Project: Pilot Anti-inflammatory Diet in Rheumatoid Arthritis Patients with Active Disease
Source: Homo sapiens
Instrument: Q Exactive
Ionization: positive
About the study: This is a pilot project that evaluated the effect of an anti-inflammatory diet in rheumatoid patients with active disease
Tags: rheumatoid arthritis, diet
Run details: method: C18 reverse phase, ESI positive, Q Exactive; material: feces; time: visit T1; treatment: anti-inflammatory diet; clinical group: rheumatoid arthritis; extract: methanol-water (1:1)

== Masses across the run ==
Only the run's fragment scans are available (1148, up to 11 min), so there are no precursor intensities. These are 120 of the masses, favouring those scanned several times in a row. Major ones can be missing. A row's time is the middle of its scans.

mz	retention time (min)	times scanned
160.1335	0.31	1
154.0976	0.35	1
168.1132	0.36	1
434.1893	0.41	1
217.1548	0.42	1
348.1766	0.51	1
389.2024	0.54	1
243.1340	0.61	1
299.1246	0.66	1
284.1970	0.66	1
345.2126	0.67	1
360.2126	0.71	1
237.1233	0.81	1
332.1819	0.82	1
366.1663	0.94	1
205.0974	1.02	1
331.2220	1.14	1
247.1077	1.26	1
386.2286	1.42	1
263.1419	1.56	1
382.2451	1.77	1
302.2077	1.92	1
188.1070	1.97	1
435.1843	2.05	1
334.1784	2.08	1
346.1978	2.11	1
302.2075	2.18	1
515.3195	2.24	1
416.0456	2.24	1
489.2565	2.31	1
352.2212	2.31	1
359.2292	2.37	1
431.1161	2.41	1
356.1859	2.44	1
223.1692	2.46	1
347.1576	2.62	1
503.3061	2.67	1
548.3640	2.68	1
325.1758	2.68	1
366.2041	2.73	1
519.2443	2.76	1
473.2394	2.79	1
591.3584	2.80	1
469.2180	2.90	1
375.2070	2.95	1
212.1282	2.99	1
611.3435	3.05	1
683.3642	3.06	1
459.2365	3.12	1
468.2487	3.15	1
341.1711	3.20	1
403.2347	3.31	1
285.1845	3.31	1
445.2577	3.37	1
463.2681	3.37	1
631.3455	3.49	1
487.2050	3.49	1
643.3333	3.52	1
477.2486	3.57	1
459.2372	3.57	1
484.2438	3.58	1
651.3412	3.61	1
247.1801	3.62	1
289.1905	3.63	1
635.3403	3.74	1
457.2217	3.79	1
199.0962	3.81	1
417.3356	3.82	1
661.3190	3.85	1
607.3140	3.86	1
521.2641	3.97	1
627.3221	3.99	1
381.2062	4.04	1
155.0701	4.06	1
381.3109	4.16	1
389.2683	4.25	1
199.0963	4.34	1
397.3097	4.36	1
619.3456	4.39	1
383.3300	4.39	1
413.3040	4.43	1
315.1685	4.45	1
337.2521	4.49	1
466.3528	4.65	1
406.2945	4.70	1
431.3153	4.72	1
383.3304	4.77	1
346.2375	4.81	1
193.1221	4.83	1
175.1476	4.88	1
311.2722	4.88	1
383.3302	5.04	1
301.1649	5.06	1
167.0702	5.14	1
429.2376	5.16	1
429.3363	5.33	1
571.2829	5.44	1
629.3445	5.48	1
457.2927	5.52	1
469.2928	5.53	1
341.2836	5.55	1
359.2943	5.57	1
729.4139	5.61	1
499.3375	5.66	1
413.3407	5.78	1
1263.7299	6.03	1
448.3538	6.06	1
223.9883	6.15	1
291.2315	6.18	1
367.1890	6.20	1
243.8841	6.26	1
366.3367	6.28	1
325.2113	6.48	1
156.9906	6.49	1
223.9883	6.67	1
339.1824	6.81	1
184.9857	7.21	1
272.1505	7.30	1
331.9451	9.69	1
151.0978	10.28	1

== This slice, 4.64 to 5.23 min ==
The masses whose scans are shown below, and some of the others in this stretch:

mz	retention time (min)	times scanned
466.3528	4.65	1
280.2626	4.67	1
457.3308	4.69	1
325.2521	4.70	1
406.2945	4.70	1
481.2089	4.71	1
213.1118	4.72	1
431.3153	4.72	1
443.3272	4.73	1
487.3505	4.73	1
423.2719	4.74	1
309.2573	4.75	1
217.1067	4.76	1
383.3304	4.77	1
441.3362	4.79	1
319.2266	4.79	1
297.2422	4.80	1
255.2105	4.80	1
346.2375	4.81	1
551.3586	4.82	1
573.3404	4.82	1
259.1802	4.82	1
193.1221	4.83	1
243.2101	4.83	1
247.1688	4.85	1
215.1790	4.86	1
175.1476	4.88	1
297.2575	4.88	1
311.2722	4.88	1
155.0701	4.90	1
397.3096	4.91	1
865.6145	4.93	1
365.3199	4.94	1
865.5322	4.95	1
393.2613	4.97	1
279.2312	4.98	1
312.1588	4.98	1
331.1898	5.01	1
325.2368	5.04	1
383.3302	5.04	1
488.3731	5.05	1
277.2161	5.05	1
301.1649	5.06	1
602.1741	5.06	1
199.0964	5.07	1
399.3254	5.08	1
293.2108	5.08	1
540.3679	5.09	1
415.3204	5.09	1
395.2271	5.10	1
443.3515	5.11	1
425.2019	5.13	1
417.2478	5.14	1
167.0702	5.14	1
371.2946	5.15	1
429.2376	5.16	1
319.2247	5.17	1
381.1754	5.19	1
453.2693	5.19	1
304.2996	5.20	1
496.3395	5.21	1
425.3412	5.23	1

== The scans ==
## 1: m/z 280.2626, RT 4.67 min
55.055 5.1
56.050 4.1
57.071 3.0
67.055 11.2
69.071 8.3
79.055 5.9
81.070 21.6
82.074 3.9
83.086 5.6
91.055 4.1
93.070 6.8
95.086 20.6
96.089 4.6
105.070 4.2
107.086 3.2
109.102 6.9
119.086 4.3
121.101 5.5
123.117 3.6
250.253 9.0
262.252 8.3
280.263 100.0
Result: Composition C18H34NO+; not identified further. Confidence 0.99.

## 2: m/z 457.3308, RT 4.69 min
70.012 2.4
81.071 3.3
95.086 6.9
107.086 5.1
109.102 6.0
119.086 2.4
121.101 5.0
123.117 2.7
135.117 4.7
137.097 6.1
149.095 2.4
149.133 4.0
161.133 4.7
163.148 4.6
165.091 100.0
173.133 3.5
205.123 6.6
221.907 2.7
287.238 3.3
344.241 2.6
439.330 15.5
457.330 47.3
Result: Ion C29H45O4+, likely [M+H]+ of C29H44O4; structure open. Confidence 0.71. Class: Prenol lipids.
Chance of each structure for C29H44O4 [M+H]+:
  CC(=CCCC(C)=CCCC1(C)CCc2c(C)c(O)c(C)c(C)c2O1)CCC=C(CO)CO (22%)
  CC(=CCCC1(C)CCc2c(C)c(O)c(C)c(C)c2O1)CCC=C(C)CCCC(C)C(=O)O (in silico) (7%)
  none of these (71%)

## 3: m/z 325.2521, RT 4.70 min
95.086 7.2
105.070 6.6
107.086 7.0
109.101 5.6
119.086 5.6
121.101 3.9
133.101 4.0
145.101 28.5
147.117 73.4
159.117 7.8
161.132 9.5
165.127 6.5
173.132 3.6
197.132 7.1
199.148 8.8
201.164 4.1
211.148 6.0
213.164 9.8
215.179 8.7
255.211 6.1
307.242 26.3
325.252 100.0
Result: Composition C23H33O+; not identified further. Confidence 0.99.

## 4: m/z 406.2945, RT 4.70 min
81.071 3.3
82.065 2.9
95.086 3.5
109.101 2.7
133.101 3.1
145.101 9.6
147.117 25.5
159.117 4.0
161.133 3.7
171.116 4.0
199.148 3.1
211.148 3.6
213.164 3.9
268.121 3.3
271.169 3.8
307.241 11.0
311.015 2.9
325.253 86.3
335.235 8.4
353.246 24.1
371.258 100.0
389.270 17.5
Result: Composition C24H40NO4+; not identified further. Confidence 1.00. Class: Steroids and steroid derivatives.

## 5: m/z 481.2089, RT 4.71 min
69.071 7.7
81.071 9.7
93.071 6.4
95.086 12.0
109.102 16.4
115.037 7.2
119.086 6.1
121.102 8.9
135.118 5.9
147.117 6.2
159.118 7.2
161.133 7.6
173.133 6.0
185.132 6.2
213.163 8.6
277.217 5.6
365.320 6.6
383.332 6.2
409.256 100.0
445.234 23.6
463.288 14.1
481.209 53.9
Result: Precursor loses HCl to 445.234. Fragments with one fitting formula: 161.133 C12H17+, 121.102 C9H13+, 109.102 C8H13+, 95.086 C7H11+, 81.071 C6H9+.

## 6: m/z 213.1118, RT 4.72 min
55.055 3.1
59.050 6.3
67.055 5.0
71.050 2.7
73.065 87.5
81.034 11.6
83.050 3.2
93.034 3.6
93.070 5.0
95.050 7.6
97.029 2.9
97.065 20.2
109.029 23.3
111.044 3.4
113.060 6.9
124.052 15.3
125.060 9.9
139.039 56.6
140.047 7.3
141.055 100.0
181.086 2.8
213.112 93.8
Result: Composition C11H17O4+; not identified further. Confidence 0.99.

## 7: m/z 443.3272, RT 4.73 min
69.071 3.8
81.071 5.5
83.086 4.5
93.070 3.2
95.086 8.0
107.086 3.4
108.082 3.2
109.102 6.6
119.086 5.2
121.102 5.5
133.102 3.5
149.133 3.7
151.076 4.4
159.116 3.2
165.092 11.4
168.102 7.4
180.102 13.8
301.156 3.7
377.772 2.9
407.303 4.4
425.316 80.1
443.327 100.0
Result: Tentative composition C27H43N2O3+. Confidence 0.86.
Chance of each structure for C27H42N2O3 [M+H]+:
  CCOc1cnn(CC(=O)C2CCC3C4CCC5CC(C)(O)CCC5(C)C4CCC23C)c1 (5%)
  COCC12CCC(C)(O)CC1CCC1C3CCC(C(=O)Cn4cc(C)cn4)C3(C)CCC12 (3%)
  CC1(O)CCC2(C)C(CCCC3C2CCC2(C)C(C(=O)Cn4cc(CO)cn4)CCC32)C1 (3%)
  none of these (89%)

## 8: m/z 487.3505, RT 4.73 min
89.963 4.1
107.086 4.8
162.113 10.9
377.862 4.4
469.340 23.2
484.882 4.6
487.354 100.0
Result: Assigned product ions: 469.340 C27H46N2NaO3+, 162.113 C7H16NO3+. Tentative composition C27H48N2NaO4+. Confidence 0.72.
Chance of each structure for C27H48N2O4 [M+Na]+:
  CCCCCC(O)C=CC1CCC(=O)C1CCCCCCC(=O)NCCCN1CCOCC1 (16%)
  COCC1CCCN1C(=O)C(C)C1CCC2(C)CCC(NC(=O)CC(C)(C)C)C(C)C2C1O (7%)
  none of these (77%)

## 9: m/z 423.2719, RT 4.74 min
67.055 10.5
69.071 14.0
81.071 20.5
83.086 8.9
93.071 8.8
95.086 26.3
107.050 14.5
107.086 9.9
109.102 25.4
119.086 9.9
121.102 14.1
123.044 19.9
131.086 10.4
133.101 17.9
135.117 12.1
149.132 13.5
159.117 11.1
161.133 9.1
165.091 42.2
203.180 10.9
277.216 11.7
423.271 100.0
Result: Tentative formulas, best first: C22H40NaO6+ 0.11. Fragments with one fitting formula: 133.101 C10H13+, 123.044 C7H7O2+, 109.102 C8H13+, 95.086 C7H11+, 81.071 C6H9+.

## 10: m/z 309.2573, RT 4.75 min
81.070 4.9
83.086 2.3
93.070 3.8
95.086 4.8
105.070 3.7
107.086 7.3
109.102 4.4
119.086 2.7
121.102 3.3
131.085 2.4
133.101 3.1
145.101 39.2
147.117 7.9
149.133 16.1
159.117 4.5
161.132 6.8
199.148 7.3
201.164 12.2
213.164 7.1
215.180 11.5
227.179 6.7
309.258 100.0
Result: Composition C23H33+; not identified further. Possibly formed in the source. Confidence 0.96.

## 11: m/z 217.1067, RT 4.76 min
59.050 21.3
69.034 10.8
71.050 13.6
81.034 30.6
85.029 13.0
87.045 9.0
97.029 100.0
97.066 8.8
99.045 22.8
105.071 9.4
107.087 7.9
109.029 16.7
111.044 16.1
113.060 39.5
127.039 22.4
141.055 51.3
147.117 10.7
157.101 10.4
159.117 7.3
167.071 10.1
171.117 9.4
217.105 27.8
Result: Fragments: 141.055 C7H9O3+, 113.060 C6H9O2+, 97.029 C5H5O2+, 81.034 C5H5O+. Composition C10H17O5+; not identified further. Confidence 0.98.

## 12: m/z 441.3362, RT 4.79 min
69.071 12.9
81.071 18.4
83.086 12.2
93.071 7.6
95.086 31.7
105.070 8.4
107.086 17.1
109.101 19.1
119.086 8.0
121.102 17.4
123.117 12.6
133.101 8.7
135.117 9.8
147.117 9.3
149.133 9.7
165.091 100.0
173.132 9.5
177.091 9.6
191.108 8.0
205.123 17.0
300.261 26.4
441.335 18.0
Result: Peaks explained: 165.091 C10H13O2+, 121.102 C9H13+, 109.101 C8H13+, 107.086 C8H11+, 95.086 C7H11+, 81.071 C6H9+. Ion C29H45O3+, likely [M+H]+ of C29H44O3; structure open. Confidence 0.78. Class: Prenol lipids.
Chance of each structure for C29H44O3 [M+H]+:
  Vatiquinone, CC(C)=CCCC(C)=CCCC(C)=CCCC(C)(O)CCC1=C(C)C(=O)C(C)=C(C)C1=O (39%)
  13'-hydroxy-alpha-tocotrienol, CC(=CCCC(C)=CCCC(C)=CCCC1(C)CCc2c(C)c(O)c(C)c(C)c2O1)CO (13%)
  CC(C)=CCCC(C)=CCCC(C)=CCCC1(C)CCc2c(CO)c(O)c(C)c(C)c2O1 (6%)
  none of these (42%)

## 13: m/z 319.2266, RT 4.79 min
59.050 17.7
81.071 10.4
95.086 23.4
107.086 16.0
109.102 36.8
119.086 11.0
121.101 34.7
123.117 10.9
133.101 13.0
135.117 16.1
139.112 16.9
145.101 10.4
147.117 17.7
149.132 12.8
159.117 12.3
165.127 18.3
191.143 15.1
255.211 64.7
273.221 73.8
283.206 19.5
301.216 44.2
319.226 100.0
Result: Assigned ions: 273.221 C19H29O+, 255.211 C19H27+. Ion C20H31O3+, likely [M+H]+ of C20H30O3; structure open. Confidence 0.76. Class: Prenol lipids.
Chance of each structure:
  Isosteviol, CC12CCC3C(CCC4C(C)(C(=O)O)CCCC34C)(CC1=O)C2 as [M+H]+ (12%)
  Steviol, C=C1CC23CCC4C(C)(C(=O)O)CCCC4(C)C2CCC1(O)C3 as [M+H]+ (9%)
  C=C1CCC2C(C)(C(=O)O)CCCC2(C)C1CCC(=CCO)CO as [M+H-H2O]+ (7%)
  CC(C)C1=CC2(O)CCC3C(C)(C)CCCC34C(=O)OC24CC1 as [M+H]+ (5%)
  none of these (67%)

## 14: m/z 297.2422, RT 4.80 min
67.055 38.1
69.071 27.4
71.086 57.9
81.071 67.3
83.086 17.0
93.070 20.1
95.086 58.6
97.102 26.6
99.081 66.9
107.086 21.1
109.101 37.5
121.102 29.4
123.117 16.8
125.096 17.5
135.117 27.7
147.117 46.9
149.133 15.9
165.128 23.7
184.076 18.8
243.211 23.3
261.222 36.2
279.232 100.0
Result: Composition C18H33O3+; not identified further. Confidence 1.00.

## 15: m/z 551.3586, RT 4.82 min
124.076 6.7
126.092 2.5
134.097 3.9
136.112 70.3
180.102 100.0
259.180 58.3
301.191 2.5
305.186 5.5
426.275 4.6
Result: Tentative formulas, best first: C32H47N4O4+ 0.23. Fragments with one fitting formula: 136.112 C9H14N+, 124.076 C7H10NO+.

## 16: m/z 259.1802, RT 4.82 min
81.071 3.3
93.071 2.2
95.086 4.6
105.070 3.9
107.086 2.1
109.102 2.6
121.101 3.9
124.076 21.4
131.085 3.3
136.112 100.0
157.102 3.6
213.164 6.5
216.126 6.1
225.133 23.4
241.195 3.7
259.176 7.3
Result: Tentative composition C16H23N2O+. Confidence 0.50.

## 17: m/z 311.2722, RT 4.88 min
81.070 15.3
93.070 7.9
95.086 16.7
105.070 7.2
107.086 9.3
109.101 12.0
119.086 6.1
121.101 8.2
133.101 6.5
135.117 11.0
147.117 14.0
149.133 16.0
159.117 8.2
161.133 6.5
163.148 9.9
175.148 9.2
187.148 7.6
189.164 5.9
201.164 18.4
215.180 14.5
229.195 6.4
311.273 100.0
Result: Tentative formulas, best first: C23H35+ 0.46. Fragments with one fitting formula: 149.133 C11H17+, 147.117 C11H15+, 109.101 C8H13+, 95.086 C7H11+, 81.070 C6H9+.

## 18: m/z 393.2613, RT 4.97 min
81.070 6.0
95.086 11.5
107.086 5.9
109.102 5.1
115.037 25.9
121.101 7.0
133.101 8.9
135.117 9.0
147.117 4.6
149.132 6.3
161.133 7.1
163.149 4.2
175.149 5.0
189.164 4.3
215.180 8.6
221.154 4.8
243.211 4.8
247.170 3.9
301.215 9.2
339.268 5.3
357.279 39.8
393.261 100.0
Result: Tentative composition C21H38NaO5+. A better scan would help confirm this. Confidence 0.71.
Chance of each structure for C21H38O5 [M+Na]+:
  1,4r-diacetoxy-2r-hydroxy-n-heptadeca-16-ene, C=CCCCCCCCCCCCC(CC(O)COC(C)=O)OC(C)=O (5%)
  1,2r-diacetoxy-4r-hydroxy-n-heptadeca-16-ene, C=CCCCCCCCCCCCC(O)CC(COC(C)=O)OC(C)=O (3%)
  none of these (92%)

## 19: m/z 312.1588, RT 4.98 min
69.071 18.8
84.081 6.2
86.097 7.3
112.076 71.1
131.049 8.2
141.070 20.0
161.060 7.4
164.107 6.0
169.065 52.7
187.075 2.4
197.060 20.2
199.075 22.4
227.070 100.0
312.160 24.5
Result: Likely Piperettine, O=C(C=CC=CC=Cc1ccc2c(c1)OCO2)N1CCCCC1 (C19H21NO3, [M+H]+). Confidence 0.72. Class: Benzodioxoles.
Chance of each structure for C19H21NO3 [M+H]+:
  Piperettine, O=C(C=CC=CC=Cc1ccc2c(c1)OCO2)N1CCCCC1 (72%)
  none of these (28%)

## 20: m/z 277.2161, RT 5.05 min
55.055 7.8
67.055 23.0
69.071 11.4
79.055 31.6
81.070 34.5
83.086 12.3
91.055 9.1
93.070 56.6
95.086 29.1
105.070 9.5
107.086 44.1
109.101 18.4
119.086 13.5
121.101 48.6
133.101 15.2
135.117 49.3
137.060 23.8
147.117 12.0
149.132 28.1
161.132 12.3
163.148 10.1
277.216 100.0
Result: Fragments: 135.117 C10H15+, 121.101 C9H13+, 93.070 C7H9+. Composition C18H29O2+; not identified further. Confidence 1.00.

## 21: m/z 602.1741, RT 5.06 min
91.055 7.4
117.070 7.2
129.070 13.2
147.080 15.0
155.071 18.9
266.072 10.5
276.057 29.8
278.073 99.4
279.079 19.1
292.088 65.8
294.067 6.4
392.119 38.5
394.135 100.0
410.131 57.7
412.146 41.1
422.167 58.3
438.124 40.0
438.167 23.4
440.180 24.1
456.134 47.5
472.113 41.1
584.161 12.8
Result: Fragments with one fitting formula: 155.071 C8H11O3+, 129.070 C10H9+, 117.070 C9H9+, 91.055 C7H7+.

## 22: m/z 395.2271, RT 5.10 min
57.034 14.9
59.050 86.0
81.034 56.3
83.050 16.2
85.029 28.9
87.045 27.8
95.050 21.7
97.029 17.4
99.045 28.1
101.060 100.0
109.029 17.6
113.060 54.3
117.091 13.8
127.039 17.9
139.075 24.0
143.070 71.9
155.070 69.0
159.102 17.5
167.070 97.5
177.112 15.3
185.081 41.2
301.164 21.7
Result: Tentative composition C18H35O9+. Confidence 0.59.

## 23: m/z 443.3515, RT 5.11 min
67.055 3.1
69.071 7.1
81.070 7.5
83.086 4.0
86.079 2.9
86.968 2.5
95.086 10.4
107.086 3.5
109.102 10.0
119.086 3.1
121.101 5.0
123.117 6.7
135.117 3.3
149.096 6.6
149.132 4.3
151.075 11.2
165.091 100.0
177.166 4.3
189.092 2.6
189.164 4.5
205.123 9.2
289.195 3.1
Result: Composition C29H47O3+; not identified further. Confidence 1.00. Class: Prenol lipids.

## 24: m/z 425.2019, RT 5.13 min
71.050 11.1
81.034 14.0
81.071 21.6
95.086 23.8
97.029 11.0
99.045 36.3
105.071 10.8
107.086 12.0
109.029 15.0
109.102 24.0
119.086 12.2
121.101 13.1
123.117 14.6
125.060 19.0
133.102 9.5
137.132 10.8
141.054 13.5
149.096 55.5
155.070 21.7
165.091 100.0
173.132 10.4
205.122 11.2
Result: Tentative formulas, best first: C18H33O11+ 0.86. The first would be C18H32O11 as [M+H]+. If C18H33O11+: fragments: 165.091 C10H13O2+, 149.096 C10H13O+.

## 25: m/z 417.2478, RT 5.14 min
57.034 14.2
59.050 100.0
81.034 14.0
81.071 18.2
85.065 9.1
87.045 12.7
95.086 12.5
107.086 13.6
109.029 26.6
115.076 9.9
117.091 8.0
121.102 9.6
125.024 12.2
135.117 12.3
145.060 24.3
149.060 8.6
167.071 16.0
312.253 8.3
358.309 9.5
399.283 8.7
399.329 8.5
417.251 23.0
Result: Tentative composition C21H37O8+. Confidence 0.61.

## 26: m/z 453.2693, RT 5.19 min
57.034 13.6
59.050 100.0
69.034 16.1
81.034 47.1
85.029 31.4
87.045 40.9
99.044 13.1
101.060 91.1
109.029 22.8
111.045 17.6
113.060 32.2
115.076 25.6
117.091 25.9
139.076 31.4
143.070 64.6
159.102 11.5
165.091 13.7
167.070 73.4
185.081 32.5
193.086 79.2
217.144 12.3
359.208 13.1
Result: Ion C21H41O10+, likely [M+H]+ of C21H40O10; structure open. Confidence 0.75.

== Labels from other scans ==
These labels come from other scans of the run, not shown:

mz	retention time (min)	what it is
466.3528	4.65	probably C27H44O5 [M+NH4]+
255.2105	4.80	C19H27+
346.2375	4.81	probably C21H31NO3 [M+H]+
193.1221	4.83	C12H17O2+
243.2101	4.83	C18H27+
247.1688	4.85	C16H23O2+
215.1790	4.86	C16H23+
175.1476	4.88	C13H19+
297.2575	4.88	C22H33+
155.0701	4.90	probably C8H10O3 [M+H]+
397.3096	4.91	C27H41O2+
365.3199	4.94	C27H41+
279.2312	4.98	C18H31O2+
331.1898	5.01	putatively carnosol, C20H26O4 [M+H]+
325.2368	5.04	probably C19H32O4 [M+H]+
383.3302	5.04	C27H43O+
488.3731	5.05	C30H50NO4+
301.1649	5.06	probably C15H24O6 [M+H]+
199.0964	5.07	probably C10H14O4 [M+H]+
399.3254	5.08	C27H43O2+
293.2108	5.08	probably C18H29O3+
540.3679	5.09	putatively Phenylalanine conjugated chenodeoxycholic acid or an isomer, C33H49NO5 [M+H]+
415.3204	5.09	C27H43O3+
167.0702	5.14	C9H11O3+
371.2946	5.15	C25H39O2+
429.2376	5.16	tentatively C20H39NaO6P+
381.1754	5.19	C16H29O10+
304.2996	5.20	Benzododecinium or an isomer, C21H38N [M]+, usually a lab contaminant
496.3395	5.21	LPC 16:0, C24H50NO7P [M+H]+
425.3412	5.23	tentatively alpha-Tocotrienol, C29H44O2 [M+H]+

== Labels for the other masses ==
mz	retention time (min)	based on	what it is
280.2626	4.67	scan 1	C18H34NO+
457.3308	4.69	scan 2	probably C29H44O4 [M+H]+
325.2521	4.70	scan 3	C23H33O+
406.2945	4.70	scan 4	C24H40NO4+
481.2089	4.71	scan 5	unknown
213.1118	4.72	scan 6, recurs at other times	C11H17O4+ (perhaps background, or a peak's tail)
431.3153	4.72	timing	probably [M+H-H2O]+ of the molecule that gives 466.3528 (C27H44O5)
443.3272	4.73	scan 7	tentatively C27H43N2O3+
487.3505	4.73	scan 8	tentatively C27H48N2NaO4+
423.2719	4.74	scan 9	unknown
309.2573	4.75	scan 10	probably C23H33+
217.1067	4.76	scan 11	C10H17O5+
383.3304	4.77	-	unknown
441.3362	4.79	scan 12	probably C29H44O3 [M+H]+
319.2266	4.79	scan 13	probably C20H30O3 [M+H]+
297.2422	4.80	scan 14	C18H33O3+
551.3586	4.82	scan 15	unknown
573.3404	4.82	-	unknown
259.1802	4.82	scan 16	tentatively C16H23N2O+
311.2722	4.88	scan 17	unknown
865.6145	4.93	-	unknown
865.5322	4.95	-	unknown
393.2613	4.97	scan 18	tentatively C21H38NaO5+
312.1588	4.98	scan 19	likely Piperettine, C19H21NO3 [M+H]+
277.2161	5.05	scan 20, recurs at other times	C18H29O2+ (perhaps background, or a peak's tail)
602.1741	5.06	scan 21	unknown
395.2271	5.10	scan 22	tentatively C18H35O9+
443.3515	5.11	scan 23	C29H47O3+
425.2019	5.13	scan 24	unknown
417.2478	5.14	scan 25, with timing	probably [M+H-2H2O]+ of the molecule that gives 453.2693 (C21H40O10)
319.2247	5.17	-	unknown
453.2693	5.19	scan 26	probably C21H40O10 [M+H]+

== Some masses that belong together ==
- At 4.65 min, 2 masses probably come from one molecule, C27H44O5: 466.3528 [M+NH4]+ and 431.3153 [M+H-H2O]+.
- At 5.19 min, 2 masses probably come from one molecule, C21H40O10: 453.2693 [M+H]+ and 417.2478 [M+H-2H2O]+.